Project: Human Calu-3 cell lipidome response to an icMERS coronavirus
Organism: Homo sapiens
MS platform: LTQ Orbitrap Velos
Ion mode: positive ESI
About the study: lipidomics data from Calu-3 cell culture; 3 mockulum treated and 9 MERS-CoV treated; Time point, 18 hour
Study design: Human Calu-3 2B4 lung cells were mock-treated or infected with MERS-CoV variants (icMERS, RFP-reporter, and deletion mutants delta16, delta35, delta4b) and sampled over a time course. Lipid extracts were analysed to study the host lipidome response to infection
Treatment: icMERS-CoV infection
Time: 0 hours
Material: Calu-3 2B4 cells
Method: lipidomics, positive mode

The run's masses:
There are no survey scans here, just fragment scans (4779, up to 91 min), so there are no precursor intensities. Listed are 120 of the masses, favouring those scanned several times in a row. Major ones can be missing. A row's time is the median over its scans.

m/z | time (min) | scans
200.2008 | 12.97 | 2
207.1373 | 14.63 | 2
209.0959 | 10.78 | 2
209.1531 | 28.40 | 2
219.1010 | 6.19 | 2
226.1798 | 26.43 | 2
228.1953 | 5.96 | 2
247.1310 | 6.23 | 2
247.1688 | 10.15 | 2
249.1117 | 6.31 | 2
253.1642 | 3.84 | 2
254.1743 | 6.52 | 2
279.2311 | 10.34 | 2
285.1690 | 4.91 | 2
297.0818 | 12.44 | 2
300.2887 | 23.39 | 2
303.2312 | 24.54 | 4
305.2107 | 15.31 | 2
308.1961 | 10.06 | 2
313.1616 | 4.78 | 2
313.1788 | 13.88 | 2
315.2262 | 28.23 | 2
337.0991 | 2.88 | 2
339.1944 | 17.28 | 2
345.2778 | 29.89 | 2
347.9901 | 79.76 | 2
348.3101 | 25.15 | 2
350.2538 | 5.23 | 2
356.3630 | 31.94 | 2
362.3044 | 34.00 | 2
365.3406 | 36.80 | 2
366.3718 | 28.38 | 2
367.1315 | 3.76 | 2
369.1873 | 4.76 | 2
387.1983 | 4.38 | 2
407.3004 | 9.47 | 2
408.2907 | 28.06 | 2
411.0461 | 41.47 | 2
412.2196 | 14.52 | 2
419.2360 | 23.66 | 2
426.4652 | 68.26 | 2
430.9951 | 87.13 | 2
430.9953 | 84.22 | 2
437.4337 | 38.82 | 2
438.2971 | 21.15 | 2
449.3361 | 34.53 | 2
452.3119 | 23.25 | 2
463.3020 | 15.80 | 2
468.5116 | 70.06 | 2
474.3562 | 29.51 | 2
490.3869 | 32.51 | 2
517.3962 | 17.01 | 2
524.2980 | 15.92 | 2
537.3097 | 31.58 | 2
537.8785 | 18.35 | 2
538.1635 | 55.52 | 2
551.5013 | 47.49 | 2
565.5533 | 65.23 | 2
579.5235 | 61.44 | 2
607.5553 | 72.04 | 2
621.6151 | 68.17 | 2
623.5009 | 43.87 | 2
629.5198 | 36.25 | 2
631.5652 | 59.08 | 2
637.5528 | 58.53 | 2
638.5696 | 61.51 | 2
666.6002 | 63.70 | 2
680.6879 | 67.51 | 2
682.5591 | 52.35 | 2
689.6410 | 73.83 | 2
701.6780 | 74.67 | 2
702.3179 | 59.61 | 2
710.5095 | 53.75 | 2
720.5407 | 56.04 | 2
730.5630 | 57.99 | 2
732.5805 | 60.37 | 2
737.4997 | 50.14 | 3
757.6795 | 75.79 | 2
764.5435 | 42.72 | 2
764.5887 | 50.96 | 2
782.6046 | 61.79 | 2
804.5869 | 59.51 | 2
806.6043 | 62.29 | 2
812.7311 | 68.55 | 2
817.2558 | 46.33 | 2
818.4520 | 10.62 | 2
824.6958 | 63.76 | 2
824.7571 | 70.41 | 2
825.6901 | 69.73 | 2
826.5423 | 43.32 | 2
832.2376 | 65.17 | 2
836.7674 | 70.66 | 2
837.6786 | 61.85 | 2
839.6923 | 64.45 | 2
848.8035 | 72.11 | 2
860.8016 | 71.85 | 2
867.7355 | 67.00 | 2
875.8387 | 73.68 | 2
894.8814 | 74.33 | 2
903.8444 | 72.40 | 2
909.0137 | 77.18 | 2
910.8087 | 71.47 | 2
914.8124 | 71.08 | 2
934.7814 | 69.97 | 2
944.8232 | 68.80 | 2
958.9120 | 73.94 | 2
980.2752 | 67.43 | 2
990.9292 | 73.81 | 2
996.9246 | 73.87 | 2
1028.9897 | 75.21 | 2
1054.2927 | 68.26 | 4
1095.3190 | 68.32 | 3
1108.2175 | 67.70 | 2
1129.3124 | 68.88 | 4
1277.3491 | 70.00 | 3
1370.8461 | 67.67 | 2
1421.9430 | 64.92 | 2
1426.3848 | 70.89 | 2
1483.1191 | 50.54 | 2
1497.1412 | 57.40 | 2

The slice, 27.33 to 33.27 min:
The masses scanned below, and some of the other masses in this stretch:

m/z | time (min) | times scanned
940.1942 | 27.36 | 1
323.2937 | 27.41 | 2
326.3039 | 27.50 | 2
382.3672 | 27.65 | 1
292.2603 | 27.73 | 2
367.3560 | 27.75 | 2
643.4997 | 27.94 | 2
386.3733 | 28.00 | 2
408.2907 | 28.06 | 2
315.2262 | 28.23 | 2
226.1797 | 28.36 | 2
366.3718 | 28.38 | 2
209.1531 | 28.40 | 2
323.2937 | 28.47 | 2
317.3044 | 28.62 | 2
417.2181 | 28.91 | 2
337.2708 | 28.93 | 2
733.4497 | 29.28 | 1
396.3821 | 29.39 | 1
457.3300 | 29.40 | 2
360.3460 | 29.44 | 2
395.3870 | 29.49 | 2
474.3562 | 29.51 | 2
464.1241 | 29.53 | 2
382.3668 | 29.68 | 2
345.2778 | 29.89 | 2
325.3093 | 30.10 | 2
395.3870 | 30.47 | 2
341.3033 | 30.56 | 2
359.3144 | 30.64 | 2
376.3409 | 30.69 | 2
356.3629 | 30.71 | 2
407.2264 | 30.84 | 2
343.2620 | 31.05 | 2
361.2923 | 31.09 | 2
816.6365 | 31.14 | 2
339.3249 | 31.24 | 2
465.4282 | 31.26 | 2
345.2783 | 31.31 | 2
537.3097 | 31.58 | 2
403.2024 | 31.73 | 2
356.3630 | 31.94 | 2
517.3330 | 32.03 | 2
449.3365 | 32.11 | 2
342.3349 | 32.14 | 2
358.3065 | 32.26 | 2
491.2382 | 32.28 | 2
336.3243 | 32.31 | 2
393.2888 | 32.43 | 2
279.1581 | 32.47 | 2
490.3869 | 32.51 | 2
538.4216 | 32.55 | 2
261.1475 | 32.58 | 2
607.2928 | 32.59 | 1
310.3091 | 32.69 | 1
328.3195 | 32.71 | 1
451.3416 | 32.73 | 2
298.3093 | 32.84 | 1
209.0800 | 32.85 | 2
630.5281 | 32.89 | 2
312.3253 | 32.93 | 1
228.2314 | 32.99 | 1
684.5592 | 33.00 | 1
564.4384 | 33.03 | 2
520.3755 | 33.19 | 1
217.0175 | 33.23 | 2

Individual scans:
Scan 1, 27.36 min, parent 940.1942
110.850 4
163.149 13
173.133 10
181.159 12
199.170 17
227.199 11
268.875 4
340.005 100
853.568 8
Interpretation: Small ions: 173.133 C13H17+, 163.149 C12H19+. No formula scored well. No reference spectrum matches.

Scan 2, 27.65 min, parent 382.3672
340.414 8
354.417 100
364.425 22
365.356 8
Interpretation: Ion formula C24H48NO2+; adduct and structure open. A better scan would help confirm this. Some main peaks are unassigned, so the spectrum may be mixed.

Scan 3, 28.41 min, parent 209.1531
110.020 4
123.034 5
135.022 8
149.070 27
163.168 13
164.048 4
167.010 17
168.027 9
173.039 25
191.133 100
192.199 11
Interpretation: Ion formula C13H21O2+; adduct and structure open. A better scan would help confirm this. Some main peaks are unassigned, so the spectrum may be mixed.

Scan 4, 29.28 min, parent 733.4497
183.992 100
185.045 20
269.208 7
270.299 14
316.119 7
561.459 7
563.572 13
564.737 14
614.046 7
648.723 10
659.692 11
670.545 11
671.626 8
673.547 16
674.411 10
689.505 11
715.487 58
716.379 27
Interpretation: Ion formula probably C41H65O11+. Some main peaks are unassigned, so the spectrum may be mixed.

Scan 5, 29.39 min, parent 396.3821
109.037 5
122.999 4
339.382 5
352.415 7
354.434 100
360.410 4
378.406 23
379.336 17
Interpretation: Ion formula probably C25H50NO2+.

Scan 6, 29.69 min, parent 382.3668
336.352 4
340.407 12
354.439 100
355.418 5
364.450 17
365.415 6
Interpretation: Ion formula C24H48NO2+; adduct and structure open. A better scan would help confirm this. Some main peaks are unassigned, so the spectrum may be mixed.

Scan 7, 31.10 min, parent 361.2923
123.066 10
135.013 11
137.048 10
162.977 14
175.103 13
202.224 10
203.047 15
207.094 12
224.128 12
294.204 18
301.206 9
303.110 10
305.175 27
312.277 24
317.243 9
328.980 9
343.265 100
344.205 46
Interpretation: Small ions: 123.066 C5H7N4+. No formula scored well. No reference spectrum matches.

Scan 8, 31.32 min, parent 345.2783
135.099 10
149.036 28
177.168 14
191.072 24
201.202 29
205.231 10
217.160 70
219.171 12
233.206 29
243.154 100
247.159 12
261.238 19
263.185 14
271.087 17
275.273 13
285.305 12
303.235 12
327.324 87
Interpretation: Ion formula C23H37O2+; adduct and structure open. A better scan would help confirm this. Some main peaks are unassigned, so the spectrum may be mixed.

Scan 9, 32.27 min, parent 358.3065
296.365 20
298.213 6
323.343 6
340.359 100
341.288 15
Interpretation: Ion formula C22H41NNaO+; adduct and structure open. Another ion of the same compound would help confirm this. Some main peaks are unassigned, so the spectrum may be mixed.

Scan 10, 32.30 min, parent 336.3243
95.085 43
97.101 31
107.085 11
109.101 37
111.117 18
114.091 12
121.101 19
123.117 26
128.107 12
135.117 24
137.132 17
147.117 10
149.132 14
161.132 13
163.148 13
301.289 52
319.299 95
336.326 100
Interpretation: A weak lead: FA 22:2 amide, C22H41NO, [M+H]+.
Fragment ions:
95.085 C7H11+
97.101 C7H13+
107.085 C8H11+
109.101 C8H13+
111.117 C8H15+
114.091 C6H12NO+
121.101 C9H13+
123.117 C9H15+
128.107 C7H14NO+
135.117 C10H15+
137.132 C10H17+ loss of C12H25NO
147.117 C11H15+
149.132 C11H17+ loss of C11H25NO
161.132 C12H17+
163.148 C12H19+ loss of C10H23NO
301.289 C22H37+ loss of H2O + NH3
319.299 C22H39O+ loss of NH3
336.326 C22H42NO+ (precursor)

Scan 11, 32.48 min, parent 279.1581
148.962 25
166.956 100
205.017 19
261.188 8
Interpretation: Ion formula C16H23O4+; adduct and structure open. A better scan would help confirm this. Some main peaks are unassigned, so the spectrum may be mixed.

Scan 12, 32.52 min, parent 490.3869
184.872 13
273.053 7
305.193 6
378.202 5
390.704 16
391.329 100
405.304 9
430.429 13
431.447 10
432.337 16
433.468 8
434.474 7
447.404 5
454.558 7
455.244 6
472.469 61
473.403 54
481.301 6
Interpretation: Ion formula probably C30H52NO4+.

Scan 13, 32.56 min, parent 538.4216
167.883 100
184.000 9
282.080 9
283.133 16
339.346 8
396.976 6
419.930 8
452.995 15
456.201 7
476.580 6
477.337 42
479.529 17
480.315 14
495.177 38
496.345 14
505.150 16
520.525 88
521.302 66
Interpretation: Ion formula C28H61NO6P+; adduct and structure open. A better scan would help confirm this.

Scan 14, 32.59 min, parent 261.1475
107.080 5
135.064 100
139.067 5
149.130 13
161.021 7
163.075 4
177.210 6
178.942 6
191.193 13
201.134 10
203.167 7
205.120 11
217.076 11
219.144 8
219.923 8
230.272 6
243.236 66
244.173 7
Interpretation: Ion formula probably C16H21O3+. A better scan would help confirm this. Some main peaks are unassigned, so the spectrum may be mixed.

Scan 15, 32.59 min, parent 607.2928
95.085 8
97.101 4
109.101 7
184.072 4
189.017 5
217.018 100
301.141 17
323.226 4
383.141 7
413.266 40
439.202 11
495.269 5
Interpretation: Small ions: 109.101 C8H13+, 95.085 C7H11+. No formula scored well. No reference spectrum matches.

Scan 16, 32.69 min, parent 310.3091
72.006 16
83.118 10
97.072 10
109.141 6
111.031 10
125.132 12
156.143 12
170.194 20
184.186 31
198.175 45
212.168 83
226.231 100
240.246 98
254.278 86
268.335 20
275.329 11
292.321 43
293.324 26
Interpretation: Ion formula probably C20H40NO+. A better scan would help confirm this. Some main peaks are unassigned, so the spectrum may be mixed.

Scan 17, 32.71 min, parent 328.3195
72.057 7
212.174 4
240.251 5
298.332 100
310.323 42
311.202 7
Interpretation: Ion formula probably C20H42NO2+. Some main peaks are unassigned, so the spectrum may be mixed.

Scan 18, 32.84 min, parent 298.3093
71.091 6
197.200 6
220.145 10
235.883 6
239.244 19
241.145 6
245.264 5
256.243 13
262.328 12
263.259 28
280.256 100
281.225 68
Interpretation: Ion formula probably C19H40NO+.

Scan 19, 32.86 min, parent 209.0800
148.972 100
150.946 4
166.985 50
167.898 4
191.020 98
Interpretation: Ion formula probably C11H13O4+. A better scan would help confirm this. Some main peaks are unassigned, so the spectrum may be mixed.

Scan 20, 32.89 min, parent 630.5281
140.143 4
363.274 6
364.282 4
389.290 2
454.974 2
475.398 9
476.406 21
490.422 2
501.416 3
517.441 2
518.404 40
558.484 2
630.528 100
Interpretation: Reads as inorganic or metal-containing ion. A better scan would help confirm this.

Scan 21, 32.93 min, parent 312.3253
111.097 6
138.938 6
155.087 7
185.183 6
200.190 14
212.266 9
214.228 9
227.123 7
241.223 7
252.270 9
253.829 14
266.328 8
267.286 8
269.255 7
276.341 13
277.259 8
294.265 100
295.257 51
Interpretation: Ion formula probably C20H42NO+. A better scan would help confirm this.

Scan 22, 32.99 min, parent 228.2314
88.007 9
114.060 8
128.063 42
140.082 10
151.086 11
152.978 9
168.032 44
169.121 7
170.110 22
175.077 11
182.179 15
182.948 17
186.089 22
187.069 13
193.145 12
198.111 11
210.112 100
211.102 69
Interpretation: Ion formula probably C14H30NO+. A better scan would help confirm this. Some main peaks are unassigned, so the spectrum may be mixed.

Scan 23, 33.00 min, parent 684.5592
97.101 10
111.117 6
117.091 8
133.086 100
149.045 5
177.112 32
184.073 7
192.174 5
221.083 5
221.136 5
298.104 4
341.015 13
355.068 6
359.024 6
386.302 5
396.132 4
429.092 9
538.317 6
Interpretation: Tentatively CCCCCCCCCCCCCCCCCCOCCOCCOCCOCCOCCOCCOCCOCCOCCO or a related isomer (C36H74O10, [M+NH4]+). Class: Organooxygen compounds.
Fragment ions:
97.101 C7H13+
111.117 C8H15+
117.091 C6H13O2+
149.045 C5H9O5+
192.174 C13H22N+

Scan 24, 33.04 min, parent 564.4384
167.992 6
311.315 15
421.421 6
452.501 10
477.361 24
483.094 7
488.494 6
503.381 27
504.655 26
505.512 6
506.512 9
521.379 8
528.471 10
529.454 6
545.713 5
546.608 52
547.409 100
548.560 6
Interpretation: Ion formula C30H63NO6P+; adduct and structure open. A better scan would help confirm this.

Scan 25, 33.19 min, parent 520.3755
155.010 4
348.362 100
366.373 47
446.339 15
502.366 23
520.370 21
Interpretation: Likely the lipid LPC O-19:2 (C27H54NO6P, [M+H]+).
Fragment ions:
155.010 C3H8O5P+
348.362 C24H46N+ loss of C3H9O6P
366.373 C24H48NO+ loss of C3H7O5P
446.339 C24H49NO4P+ loss of C3H6O2
502.366 C27H53NO5P+ loss of H2O

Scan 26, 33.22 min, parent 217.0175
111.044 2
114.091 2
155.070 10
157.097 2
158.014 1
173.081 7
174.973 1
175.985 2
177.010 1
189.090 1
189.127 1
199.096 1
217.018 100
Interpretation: No formula scored well. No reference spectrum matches.

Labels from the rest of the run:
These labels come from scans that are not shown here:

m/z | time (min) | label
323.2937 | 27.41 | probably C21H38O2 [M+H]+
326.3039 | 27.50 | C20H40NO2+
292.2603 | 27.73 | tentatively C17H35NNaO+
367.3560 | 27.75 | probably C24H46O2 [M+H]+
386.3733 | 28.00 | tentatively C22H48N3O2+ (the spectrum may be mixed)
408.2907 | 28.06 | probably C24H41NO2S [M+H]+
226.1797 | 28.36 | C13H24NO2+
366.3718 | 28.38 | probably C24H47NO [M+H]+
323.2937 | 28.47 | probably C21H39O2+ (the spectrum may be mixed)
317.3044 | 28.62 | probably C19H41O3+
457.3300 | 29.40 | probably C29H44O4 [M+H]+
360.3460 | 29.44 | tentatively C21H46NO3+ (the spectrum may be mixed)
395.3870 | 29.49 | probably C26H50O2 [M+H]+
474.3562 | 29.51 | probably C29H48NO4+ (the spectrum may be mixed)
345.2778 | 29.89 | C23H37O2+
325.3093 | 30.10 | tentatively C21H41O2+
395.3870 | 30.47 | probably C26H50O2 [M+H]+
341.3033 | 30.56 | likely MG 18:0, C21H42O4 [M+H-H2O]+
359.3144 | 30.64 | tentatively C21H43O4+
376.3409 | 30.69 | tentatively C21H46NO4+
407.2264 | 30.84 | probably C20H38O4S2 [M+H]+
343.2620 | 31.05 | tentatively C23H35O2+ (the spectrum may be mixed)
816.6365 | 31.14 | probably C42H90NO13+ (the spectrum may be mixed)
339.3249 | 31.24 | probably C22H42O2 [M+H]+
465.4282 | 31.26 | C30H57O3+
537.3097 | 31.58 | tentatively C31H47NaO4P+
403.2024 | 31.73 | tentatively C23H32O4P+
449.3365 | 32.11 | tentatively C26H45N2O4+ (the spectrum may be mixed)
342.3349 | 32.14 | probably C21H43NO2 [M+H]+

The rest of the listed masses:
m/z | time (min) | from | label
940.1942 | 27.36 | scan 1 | unknown
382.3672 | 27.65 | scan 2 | probably C24H48NO2+ (the spectrum may be mixed)
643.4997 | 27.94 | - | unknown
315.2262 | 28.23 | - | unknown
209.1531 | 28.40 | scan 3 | probably C13H21O2+ (the spectrum may be mixed)
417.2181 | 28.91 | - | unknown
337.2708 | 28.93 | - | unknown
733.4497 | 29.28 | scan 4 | tentatively C41H65O11+ (the spectrum may be mixed)
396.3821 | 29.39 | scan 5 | tentatively C25H50NO2+
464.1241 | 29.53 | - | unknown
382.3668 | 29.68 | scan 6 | probably C24H48NO2+ (the spectrum may be mixed)
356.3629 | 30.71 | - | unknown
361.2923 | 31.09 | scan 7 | unknown
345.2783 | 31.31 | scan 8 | probably C23H37O2+ (the spectrum may be mixed)
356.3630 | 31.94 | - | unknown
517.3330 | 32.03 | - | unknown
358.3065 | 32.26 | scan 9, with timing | probably [M+Na]+ of the molecule that gives 336.3243 (tentatively FA 22:2 amide), usually a lab contaminant
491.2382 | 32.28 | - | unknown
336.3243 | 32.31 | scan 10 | tentatively FA 22:2 amide, C22H41NO [M+H]+, usually a lab contaminant
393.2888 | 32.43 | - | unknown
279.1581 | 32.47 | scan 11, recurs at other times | probably C16H23O4+ (the spectrum may be mixed) (perhaps background, or a peak's tail)
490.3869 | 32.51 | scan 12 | tentatively C30H52NO4+
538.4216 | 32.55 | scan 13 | probably C28H61NO6P+
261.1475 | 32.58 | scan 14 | tentatively C16H21O3+ (the spectrum may be mixed)
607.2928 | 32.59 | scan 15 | unknown
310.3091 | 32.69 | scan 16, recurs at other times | tentatively C20H40NO+ (the spectrum may be mixed) (perhaps background, or a peak's tail)
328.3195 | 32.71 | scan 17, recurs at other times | tentatively C20H42NO2+ (the spectrum may be mixed) (perhaps background, or a peak's tail)
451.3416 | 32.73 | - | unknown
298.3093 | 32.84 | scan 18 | tentatively C19H40NO+
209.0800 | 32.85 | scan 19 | tentatively C11H13O4+ (the spectrum may be mixed)
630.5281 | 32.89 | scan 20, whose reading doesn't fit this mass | unknown
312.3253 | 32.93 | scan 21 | tentatively C20H42NO+
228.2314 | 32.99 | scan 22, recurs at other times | tentatively C14H30NO+ (the spectrum may be mixed) (perhaps background, or a peak's tail)
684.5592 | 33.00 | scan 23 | tentatively CCCCCCCCCCCCCCCCCCOCCOCCOCCOCCOCCOCCOCCOCCOCCO or an isomer, C36H74O10 [M+NH4]+, usually a lab contaminant
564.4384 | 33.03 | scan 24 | probably C30H63NO6P+
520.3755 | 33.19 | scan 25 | likely LPC O-19:2, C27H54NO6P [M+H]+
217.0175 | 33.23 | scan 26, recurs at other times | unknown (perhaps background, or a peak's tail)

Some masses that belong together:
- At 32.31 min, 2 masses probably come from one molecule, tentatively FA 22:2 amide (C22H41NO), usually a lab contaminant: 336.3243 [M+H]+ and 358.3065 [M+Na]+.